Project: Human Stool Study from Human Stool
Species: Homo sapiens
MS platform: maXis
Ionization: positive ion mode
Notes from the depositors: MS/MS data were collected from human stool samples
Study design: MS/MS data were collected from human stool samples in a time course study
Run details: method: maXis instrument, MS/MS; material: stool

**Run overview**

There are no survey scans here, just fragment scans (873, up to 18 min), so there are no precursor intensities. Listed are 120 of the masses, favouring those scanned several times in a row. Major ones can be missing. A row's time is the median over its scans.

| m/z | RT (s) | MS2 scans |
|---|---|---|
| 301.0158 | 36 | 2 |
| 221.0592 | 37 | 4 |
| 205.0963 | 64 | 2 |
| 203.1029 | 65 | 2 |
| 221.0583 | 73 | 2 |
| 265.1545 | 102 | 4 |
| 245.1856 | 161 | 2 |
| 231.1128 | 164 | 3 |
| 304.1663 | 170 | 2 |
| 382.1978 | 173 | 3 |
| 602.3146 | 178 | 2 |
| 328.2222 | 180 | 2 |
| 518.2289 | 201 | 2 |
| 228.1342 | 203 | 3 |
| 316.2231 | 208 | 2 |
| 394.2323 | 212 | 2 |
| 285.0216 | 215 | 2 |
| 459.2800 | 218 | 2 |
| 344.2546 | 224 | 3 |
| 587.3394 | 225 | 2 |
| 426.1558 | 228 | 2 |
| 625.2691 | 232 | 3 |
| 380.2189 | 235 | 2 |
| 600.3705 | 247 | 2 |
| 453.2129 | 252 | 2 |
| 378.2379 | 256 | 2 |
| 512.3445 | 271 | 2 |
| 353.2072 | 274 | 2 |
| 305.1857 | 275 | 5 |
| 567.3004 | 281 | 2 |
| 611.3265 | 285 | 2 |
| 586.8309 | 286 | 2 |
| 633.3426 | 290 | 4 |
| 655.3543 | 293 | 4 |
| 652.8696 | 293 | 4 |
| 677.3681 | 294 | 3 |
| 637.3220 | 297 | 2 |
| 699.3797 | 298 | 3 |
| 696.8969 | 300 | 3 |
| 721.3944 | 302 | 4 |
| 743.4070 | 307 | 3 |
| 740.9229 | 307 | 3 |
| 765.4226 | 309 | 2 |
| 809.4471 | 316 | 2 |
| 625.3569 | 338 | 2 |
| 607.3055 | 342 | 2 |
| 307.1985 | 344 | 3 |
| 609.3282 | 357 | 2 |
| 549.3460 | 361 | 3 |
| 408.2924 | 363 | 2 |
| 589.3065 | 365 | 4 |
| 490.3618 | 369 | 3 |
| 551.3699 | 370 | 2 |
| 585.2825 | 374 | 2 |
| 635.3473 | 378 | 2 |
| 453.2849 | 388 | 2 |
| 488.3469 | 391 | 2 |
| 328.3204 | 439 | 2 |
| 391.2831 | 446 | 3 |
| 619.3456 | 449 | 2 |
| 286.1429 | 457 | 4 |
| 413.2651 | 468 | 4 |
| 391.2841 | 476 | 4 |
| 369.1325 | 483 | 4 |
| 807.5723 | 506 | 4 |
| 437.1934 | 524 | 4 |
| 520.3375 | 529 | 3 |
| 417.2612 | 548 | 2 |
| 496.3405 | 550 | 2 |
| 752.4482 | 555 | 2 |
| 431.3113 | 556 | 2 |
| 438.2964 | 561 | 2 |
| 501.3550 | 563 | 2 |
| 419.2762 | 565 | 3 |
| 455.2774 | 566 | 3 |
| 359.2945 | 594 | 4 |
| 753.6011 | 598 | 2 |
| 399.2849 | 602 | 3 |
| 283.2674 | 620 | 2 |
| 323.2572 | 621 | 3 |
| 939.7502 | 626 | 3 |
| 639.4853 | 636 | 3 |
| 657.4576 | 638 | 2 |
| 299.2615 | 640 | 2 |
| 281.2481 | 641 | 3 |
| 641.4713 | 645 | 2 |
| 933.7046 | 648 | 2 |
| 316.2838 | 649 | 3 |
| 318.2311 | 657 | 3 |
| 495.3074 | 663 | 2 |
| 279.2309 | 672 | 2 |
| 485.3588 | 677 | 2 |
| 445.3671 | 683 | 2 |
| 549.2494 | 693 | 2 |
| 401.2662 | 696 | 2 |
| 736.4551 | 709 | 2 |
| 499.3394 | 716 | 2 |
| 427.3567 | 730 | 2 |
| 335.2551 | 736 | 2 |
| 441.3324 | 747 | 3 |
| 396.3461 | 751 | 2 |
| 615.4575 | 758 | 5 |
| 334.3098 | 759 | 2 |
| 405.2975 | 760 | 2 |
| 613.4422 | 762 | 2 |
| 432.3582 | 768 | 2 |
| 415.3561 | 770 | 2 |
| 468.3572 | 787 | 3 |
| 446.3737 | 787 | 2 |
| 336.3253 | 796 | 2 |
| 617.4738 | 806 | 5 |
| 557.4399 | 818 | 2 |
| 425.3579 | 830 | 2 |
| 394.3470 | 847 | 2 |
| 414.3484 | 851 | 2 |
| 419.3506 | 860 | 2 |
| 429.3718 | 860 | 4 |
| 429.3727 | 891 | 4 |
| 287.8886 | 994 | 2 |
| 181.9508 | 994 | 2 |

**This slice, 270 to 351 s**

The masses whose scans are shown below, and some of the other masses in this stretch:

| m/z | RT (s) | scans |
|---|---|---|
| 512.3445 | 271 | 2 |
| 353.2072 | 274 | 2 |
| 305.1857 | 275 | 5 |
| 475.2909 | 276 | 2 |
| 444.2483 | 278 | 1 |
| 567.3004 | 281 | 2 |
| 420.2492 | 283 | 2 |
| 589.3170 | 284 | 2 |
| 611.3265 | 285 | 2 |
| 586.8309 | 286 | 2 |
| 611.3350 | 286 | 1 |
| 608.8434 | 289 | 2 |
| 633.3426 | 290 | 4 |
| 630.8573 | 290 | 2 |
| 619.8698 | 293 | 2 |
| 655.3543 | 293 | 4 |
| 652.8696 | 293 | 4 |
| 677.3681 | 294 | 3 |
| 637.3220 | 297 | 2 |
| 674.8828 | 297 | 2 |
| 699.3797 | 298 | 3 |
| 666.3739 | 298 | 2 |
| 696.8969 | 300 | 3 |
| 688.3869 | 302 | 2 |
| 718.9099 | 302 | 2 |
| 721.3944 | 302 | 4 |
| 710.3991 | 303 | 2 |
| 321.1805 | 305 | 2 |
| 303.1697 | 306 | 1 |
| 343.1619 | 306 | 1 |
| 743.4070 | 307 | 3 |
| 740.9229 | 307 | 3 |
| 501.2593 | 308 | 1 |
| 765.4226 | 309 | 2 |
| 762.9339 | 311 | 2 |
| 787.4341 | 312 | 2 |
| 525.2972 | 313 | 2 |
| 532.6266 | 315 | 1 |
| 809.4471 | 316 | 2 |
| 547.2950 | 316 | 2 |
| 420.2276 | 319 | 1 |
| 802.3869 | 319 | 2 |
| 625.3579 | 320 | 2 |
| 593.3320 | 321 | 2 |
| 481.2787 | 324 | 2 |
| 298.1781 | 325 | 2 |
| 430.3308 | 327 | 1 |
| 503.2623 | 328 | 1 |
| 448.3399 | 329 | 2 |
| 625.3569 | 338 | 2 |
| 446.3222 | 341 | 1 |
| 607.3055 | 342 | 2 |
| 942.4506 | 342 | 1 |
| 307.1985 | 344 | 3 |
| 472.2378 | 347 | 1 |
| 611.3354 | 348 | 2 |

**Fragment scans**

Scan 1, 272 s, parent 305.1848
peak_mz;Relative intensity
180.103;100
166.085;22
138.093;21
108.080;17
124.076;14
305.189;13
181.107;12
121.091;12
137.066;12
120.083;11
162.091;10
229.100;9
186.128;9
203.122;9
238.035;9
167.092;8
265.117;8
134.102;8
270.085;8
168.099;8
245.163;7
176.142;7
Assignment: C17H25N2O3+; most likely C17H24N2O3 as [M+H]+. No structure assigned. This scan alone may not settle the call. Confidence 0.74.
Fragment ions: 108.080 = C7H10N+; 124.076 = C7H10NO+; 138.093 = C8H12NO+; 162.091 = C10H12NO+; 166.085 = C9H12NO2+; 176.142 = C12H18N+; 180.103 = C10H14NO2+; 186.128 = C13H16N+; 245.163 = C15H21N2O+ loss of C2H4O2; 305.189 = precursor

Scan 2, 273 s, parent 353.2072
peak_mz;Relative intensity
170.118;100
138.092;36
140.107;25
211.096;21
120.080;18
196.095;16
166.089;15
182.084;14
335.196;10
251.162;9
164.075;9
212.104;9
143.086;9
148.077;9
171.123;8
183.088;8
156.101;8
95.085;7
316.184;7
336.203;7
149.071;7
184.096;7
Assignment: Ion formula probably C18H29N2O5+. This scan alone may not settle the call. Confidence 0.81.
Fragment ions: 95.085 = C7H11+; 120.080 = C8H10N+; 138.092 = C8H12NO+; 140.107 = C8H14NO+; 143.086 = C11H11+; 148.077 = C9H10NO+; 149.071 = C8H9N2O+; 156.101 = C8H14NO2+; 170.118 = C9H16NO2+; 184.096 = C9H14NO3+; 211.096 = C11H15O4+; 251.162 = C10H23N2O5+; 335.196 = C18H27N2O4+ loss of H2O

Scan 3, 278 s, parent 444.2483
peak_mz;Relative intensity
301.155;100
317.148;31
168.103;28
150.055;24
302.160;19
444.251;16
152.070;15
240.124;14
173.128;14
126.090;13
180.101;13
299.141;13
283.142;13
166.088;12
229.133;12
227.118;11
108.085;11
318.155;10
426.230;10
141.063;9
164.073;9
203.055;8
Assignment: Ion formula probably C24H34N3O5+. Confidence 0.76.
Fragment ions: 126.090 = C7H12NO+; 150.055 = C8H8NO2+; 152.070 = C8H10NO2+; 168.103 = C9H14NO2+; 173.128 = C8H17N2O2+; 180.101 = C10H14NO2+; 227.118 = C14H15N2O+; 229.133 = C14H17N2O+; 240.124 = C12H18NO4+; 299.141 = C17H19N2O3+; 301.155 = C17H21N2O3+; 317.148 = C17H21N2O4+; 444.251 = precursor

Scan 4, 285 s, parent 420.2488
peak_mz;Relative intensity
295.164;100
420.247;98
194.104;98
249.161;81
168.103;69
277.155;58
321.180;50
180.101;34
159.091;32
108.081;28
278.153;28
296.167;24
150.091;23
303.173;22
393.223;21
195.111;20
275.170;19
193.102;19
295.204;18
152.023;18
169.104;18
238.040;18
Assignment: Ion formula probably C22H34N3O5+. Confidence 0.75.
Fragment ions: 108.081 = C7H10N+; 150.091 = C9H12NO+; 159.091 = C10H11N2+; 168.103 = C9H14NO2+; 180.101 = C10H14NO2+; 193.102 = C15H13+; 249.161 = C14H21N2O2+; 277.155 = C15H21N2O3+; 278.153 = C19H20NO+; 295.164 = C15H23N2O4+; 321.180 = C17H25N2O4+ loss of C5H9NO; 420.247 = precursor

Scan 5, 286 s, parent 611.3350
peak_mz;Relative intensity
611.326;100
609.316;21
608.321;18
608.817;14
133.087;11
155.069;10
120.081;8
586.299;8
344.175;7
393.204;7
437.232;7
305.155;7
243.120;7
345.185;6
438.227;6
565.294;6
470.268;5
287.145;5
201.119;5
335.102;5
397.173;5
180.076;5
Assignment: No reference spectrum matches. No formula scored well. Precursor loses C2H6O to 565.294. Fragments with one fitting formula: 120.081 C8H10N+. Often a marker: 120.081 (phenylalanine immonium); isomers are possible.

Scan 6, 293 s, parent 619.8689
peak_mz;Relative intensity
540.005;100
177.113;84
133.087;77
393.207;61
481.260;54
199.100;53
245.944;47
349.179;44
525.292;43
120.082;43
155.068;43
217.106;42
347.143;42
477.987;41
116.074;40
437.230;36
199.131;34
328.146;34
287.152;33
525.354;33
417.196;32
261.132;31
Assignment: Reads as inorganic or metal-containing ion. This scan alone may not settle the call. Confidence 0.78.

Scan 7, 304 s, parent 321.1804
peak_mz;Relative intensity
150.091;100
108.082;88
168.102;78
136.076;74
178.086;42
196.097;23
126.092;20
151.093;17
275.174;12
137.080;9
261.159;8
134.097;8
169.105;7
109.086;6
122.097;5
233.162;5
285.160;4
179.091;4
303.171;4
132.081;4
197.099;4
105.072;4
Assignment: C17H25N2O4+; most likely C17H24N2O4 as [M+H]+. No structure assigned. Confidence 0.90.
Fragment ions: 108.082 = C7H10N+; 122.097 = C8H12N+; 126.092 = C7H12NO+; 134.097 = C9H12N+; 136.076 = C8H10NO+; 150.091 = C9H12NO+; 168.102 = C9H14NO2+; 178.086 = C10H12NO2+; 196.097 = C10H14NO3+; 261.159 = C15H21N2O2+ loss of C2H4O2; 275.174 = C16H23N2O2+ loss of CH2O2; 285.160 = C17H21N2O2+ loss of 2 H2O

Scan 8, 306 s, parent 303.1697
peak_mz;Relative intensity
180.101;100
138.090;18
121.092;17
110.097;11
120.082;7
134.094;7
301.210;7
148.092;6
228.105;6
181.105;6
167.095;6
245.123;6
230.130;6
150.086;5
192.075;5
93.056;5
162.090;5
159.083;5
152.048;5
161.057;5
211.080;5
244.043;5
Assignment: C17H23N2O3+; most likely C17H22N2O3 as [M+H]+. No structure assigned. This scan alone may not settle the call. Confidence 0.78.
Fragment ions: 93.056 = C3H9O3+; 110.097 = C7H12N+; 120.082 = C8H10N+; 180.101 = C10H14NO2+

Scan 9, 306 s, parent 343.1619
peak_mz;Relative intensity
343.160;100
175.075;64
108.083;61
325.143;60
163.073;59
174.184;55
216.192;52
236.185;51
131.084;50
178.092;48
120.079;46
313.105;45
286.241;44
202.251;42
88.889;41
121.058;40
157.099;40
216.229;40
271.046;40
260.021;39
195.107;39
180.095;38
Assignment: Elutes with scan 7, and together they fit one molecule, C17H24N2O4, as [M+H]+ there and [M+Na]+ here. So this ion is probably C17H24N2NaO4+.

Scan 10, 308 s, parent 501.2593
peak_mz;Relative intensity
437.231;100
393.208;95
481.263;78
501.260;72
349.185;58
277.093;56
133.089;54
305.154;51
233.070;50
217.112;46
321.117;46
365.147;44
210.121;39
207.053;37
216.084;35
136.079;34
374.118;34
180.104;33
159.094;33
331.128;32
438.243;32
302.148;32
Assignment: Ion formula probably C23H43NaO8P+. This ion alone may not settle the call.

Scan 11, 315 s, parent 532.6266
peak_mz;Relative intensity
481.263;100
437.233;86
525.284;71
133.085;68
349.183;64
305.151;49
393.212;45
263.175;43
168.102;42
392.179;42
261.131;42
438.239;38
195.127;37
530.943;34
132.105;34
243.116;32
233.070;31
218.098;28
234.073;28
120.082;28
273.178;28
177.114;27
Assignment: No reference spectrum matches. No formula scored well. Fragments with one fitting formula: 120.082 C8H10N+. Often a marker: 120.082 (phenylalanine immonium); isomers are possible.

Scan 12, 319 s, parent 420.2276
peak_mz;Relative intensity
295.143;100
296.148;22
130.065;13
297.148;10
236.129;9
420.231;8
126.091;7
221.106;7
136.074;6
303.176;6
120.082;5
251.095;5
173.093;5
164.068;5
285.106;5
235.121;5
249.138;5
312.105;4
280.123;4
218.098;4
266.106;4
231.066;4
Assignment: C25H30N3O3+; most likely C25H29N3O3 as [M+H]+. No structure assigned. This scan alone may not settle the call. Confidence 0.74.
Fragment ions: 120.082 = C8H10N+; 126.091 = C7H12NO+; 130.065 = C9H8N+; 136.074 = C8H10NO+; 173.093 = C7H13N2O3+; 218.098 = C16H12N+; 221.106 = C15H13N2+; 236.129 = C13H18NO3+; 249.138 = C17H17N2+; 295.143 = C18H19N2O2+; 303.176 = C22H23O+; 420.231 = precursor

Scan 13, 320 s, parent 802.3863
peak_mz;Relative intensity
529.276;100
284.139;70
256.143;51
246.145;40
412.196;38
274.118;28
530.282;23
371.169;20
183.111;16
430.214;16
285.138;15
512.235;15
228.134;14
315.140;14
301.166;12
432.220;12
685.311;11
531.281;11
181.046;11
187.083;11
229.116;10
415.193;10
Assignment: C40H52N9O9+; most likely C40H51N9O9 as [M+H]+. No structure assigned. Confidence 0.89.
Fragment ions: 187.083 = C6H11N4O3+; 228.134 = C10H18N3O3+; 285.138 = C20H17N2+
Ranked candidates for C40H51N9O9 [M+H]+: CC(C)C(NC(=O)C(CCC(N)=O)NC(=O)C(Cc1c[nH]c2ccccc12)NC(=O)C1CCCN1C(=O)C(Cc1c[nH]c2ccccc12)NC(=O)C(N)CO)C(=O)O (in silico): 0.18; none of these: 0.82

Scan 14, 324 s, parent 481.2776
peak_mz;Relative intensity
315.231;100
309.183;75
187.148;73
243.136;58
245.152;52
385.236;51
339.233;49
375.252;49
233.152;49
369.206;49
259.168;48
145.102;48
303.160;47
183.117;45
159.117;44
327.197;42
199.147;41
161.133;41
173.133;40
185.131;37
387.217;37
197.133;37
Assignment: Ion formula probably C26H41O8+. Confidence 0.76.
Fragment ions: 145.102 = C11H13+; 159.117 = C12H15+; 161.133 = C12H17+; 173.133 = C13H17+; 183.117 = C14H15+; 185.131 = C14H17+; 187.148 = C14H19+; 197.133 = C15H17+; 199.147 = C15H19+; 233.152 = C15H21O2+; 243.136 = C16H19O2+; 245.152 = C16H21O2+; 259.168 = C17H23O2+; 303.160 = C18H23O4+; 315.231 = C21H31O2+; 339.233 = C23H31O2+; 369.206 = C23H29O4+; 375.252 = C23H35O4+; 385.236 = C24H33O4+; 387.217 = C23H31O5+

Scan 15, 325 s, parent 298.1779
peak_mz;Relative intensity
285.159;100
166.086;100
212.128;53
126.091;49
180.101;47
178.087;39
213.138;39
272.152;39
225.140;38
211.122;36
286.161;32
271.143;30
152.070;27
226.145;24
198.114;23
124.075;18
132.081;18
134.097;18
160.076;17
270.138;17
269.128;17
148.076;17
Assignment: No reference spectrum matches. No formula scored well. Fragments with one fitting formula: 134.097 C9H12N+, 132.081 C9H10N+.

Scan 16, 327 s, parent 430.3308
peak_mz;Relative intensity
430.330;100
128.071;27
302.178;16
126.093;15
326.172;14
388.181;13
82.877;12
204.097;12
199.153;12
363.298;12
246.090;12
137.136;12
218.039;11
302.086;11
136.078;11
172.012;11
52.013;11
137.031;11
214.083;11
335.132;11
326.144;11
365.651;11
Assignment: Ion formula probably C27H44NO3+. Some main peaks are unassigned, so the spectrum may be mixed.

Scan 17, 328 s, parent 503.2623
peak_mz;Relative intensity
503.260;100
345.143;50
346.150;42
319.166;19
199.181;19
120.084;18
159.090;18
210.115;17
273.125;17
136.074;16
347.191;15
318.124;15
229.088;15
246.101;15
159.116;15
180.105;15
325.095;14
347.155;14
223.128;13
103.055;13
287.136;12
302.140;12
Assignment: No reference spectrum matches. No formula scored well. Fragments with one fitting formula: 103.055 C8H7+.

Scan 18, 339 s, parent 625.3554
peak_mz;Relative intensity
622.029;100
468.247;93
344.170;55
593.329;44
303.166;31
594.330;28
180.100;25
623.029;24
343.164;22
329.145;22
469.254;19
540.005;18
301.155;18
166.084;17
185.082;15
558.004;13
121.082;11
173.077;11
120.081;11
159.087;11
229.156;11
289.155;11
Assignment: C34H49N4O7+; most likely C34H48N4O7 as [M+H]+. No structure assigned. Confidence 0.89.
Fragment ions: 120.081 = C8H10N+; 159.087 = C5H11N4O2+; 229.156 = C11H21N2O3+; 289.155 = C16H21N2O3+; 301.155 = C17H21N2O3+; 303.166 = C12H23N4O5+; 329.145 = C13H21N4O6+; 344.170 = C16H26NO7+; 468.247 = C26H34N3O5+; 593.329 = C33H45N4O6+ loss of CH4O

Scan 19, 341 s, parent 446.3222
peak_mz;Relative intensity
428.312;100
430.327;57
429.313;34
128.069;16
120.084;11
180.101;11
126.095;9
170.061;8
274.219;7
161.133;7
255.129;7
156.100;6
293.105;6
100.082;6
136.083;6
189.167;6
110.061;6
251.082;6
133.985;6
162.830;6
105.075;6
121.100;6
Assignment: Ion formula C27H44NO4+; adduct and structure open. This scan alone may not settle the call.

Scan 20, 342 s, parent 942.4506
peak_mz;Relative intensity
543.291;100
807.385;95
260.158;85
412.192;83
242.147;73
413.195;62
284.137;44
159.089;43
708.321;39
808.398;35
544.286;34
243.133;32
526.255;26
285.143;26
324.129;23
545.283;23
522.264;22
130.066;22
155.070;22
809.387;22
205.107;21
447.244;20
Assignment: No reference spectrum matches. No formula scored well. Fragments with one fitting formula: 130.066 C9H8N+. Often a marker: 130.066 (indole methylene); isomers are possible.

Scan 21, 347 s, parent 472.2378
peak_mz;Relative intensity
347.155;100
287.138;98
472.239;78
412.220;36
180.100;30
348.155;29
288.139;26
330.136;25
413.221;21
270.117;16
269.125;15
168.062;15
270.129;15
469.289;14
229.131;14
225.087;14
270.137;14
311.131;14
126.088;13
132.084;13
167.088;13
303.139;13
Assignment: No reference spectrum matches. No formula scored well. Precursor loses C2H4O2 to 412.220.

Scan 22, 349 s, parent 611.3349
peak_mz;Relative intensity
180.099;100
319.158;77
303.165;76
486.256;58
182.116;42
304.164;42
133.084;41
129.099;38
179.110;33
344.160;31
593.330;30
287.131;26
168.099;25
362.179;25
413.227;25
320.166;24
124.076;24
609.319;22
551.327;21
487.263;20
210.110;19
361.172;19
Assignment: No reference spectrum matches. No formula scored well. Precursor loses H2O to 593.330.

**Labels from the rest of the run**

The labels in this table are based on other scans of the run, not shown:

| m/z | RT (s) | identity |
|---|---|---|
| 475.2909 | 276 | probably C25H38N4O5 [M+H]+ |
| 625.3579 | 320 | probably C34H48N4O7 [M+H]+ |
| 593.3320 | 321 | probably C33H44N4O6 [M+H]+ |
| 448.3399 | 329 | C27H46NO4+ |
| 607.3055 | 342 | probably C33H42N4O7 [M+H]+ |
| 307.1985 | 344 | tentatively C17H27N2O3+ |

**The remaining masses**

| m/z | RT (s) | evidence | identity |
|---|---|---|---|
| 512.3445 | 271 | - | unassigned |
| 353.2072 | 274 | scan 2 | tentatively C18H29N2O5+ |
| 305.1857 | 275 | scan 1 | probably C17H24N2O3 [M+H]+ |
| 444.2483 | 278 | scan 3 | tentatively C24H34N3O5+ |
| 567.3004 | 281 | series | probably a PEG-type polymer or detergent, in a series 44.026 Da apart in neutral mass |
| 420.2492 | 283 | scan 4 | tentatively C22H34N3O5+ |
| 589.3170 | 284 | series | probably a PEG-type polymer or detergent, in a series 44.026 Da apart in neutral mass |
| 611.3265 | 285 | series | probably a PEG-type polymer or detergent, in a series 44.026 Da apart in neutral mass |
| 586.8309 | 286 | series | probably a PEG-type polymer or detergent, in a series 44.026 Da apart in neutral mass |
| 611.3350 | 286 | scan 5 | unassigned |
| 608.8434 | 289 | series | probably a PEG-type polymer or detergent, in a series 44.026 Da apart in neutral mass |
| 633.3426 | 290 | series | probably a PEG-type polymer or detergent, in a series 44.026 Da apart in neutral mass |
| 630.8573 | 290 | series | probably a PEG-type polymer or detergent, in a series 44.026 Da apart in neutral mass |
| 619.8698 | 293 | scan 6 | probably an inorganic or metal-containing ion |
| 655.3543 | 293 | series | probably a PEG-type polymer or detergent, in a series 44.026 Da apart in neutral mass |
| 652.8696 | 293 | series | probably a PEG-type polymer or detergent, in a series 44.026 Da apart in neutral mass |
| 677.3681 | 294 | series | probably a PEG-type polymer or detergent, in a series 44.026 Da apart in neutral mass |
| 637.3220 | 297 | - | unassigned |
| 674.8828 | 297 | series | probably a PEG-type polymer or detergent, in a series 44.026 Da apart in neutral mass |
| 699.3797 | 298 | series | probably a PEG-type polymer or detergent, in a series 44.026 Da apart in neutral mass |
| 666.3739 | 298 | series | probably a PEG-type polymer or detergent, in a series 44.026 Da apart in neutral mass |
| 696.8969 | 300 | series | probably a PEG-type polymer or detergent, in a series 44.026 Da apart in neutral mass |
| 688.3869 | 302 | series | probably a PEG-type polymer or detergent, in a series 44.026 Da apart in neutral mass |
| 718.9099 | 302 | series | probably a PEG-type polymer or detergent, in a series 44.026 Da apart in neutral mass |
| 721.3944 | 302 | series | probably a PEG-type polymer or detergent, in a series 44.026 Da apart in neutral mass |
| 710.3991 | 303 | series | probably a PEG-type polymer or detergent, in a series 44.026 Da apart in neutral mass |
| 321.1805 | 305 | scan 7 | probably C17H24N2O4 [M+H]+ |
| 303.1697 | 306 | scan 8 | probably C17H22N2O3 [M+H]+ |
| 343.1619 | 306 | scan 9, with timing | probably [M+Na]+ of the molecule that gives 321.1805 (C17H24N2O4) |
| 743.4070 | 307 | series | probably a PEG-type polymer or detergent, in a series 44.026 Da apart in neutral mass |
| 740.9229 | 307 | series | probably a PEG-type polymer or detergent, in a series 44.026 Da apart in neutral mass |
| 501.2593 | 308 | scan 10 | tentatively C23H43NaO8P+, in a PEG-type series, so probably a contaminant |
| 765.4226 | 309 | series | probably a PEG-type polymer or detergent, in a series 44.026 Da apart in neutral mass |
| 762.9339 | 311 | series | probably a PEG-type polymer or detergent, in a series 44.026 Da apart in neutral mass |
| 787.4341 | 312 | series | probably a PEG-type polymer or detergent, in a series 44.026 Da apart in neutral mass |
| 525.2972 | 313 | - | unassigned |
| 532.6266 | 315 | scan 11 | unassigned |
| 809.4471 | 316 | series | probably a PEG-type polymer or detergent, in a series 44.026 Da apart in neutral mass |
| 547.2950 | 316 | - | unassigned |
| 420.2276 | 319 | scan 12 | probably C25H29N3O3 [M+H]+ |
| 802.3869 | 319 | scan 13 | probably C40H51N9O9 [M+H]+ |
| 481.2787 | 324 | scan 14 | tentatively C26H41O8+ |
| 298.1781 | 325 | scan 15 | unassigned |
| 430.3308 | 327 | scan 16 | tentatively C27H44NO3+ (the spectrum may be mixed) |
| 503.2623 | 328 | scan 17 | unassigned |
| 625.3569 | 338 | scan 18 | probably C34H48N4O7 [M+H]+ |
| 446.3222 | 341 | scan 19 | probably C27H44NO4+ |
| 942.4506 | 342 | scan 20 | unassigned |
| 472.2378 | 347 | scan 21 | unassigned |
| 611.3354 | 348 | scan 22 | unassigned |

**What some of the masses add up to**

- At 305 s, 2 masses probably come from one molecule, C17H24N2O4: 321.1805 [M+H]+ and 343.1619 [M+Na]+.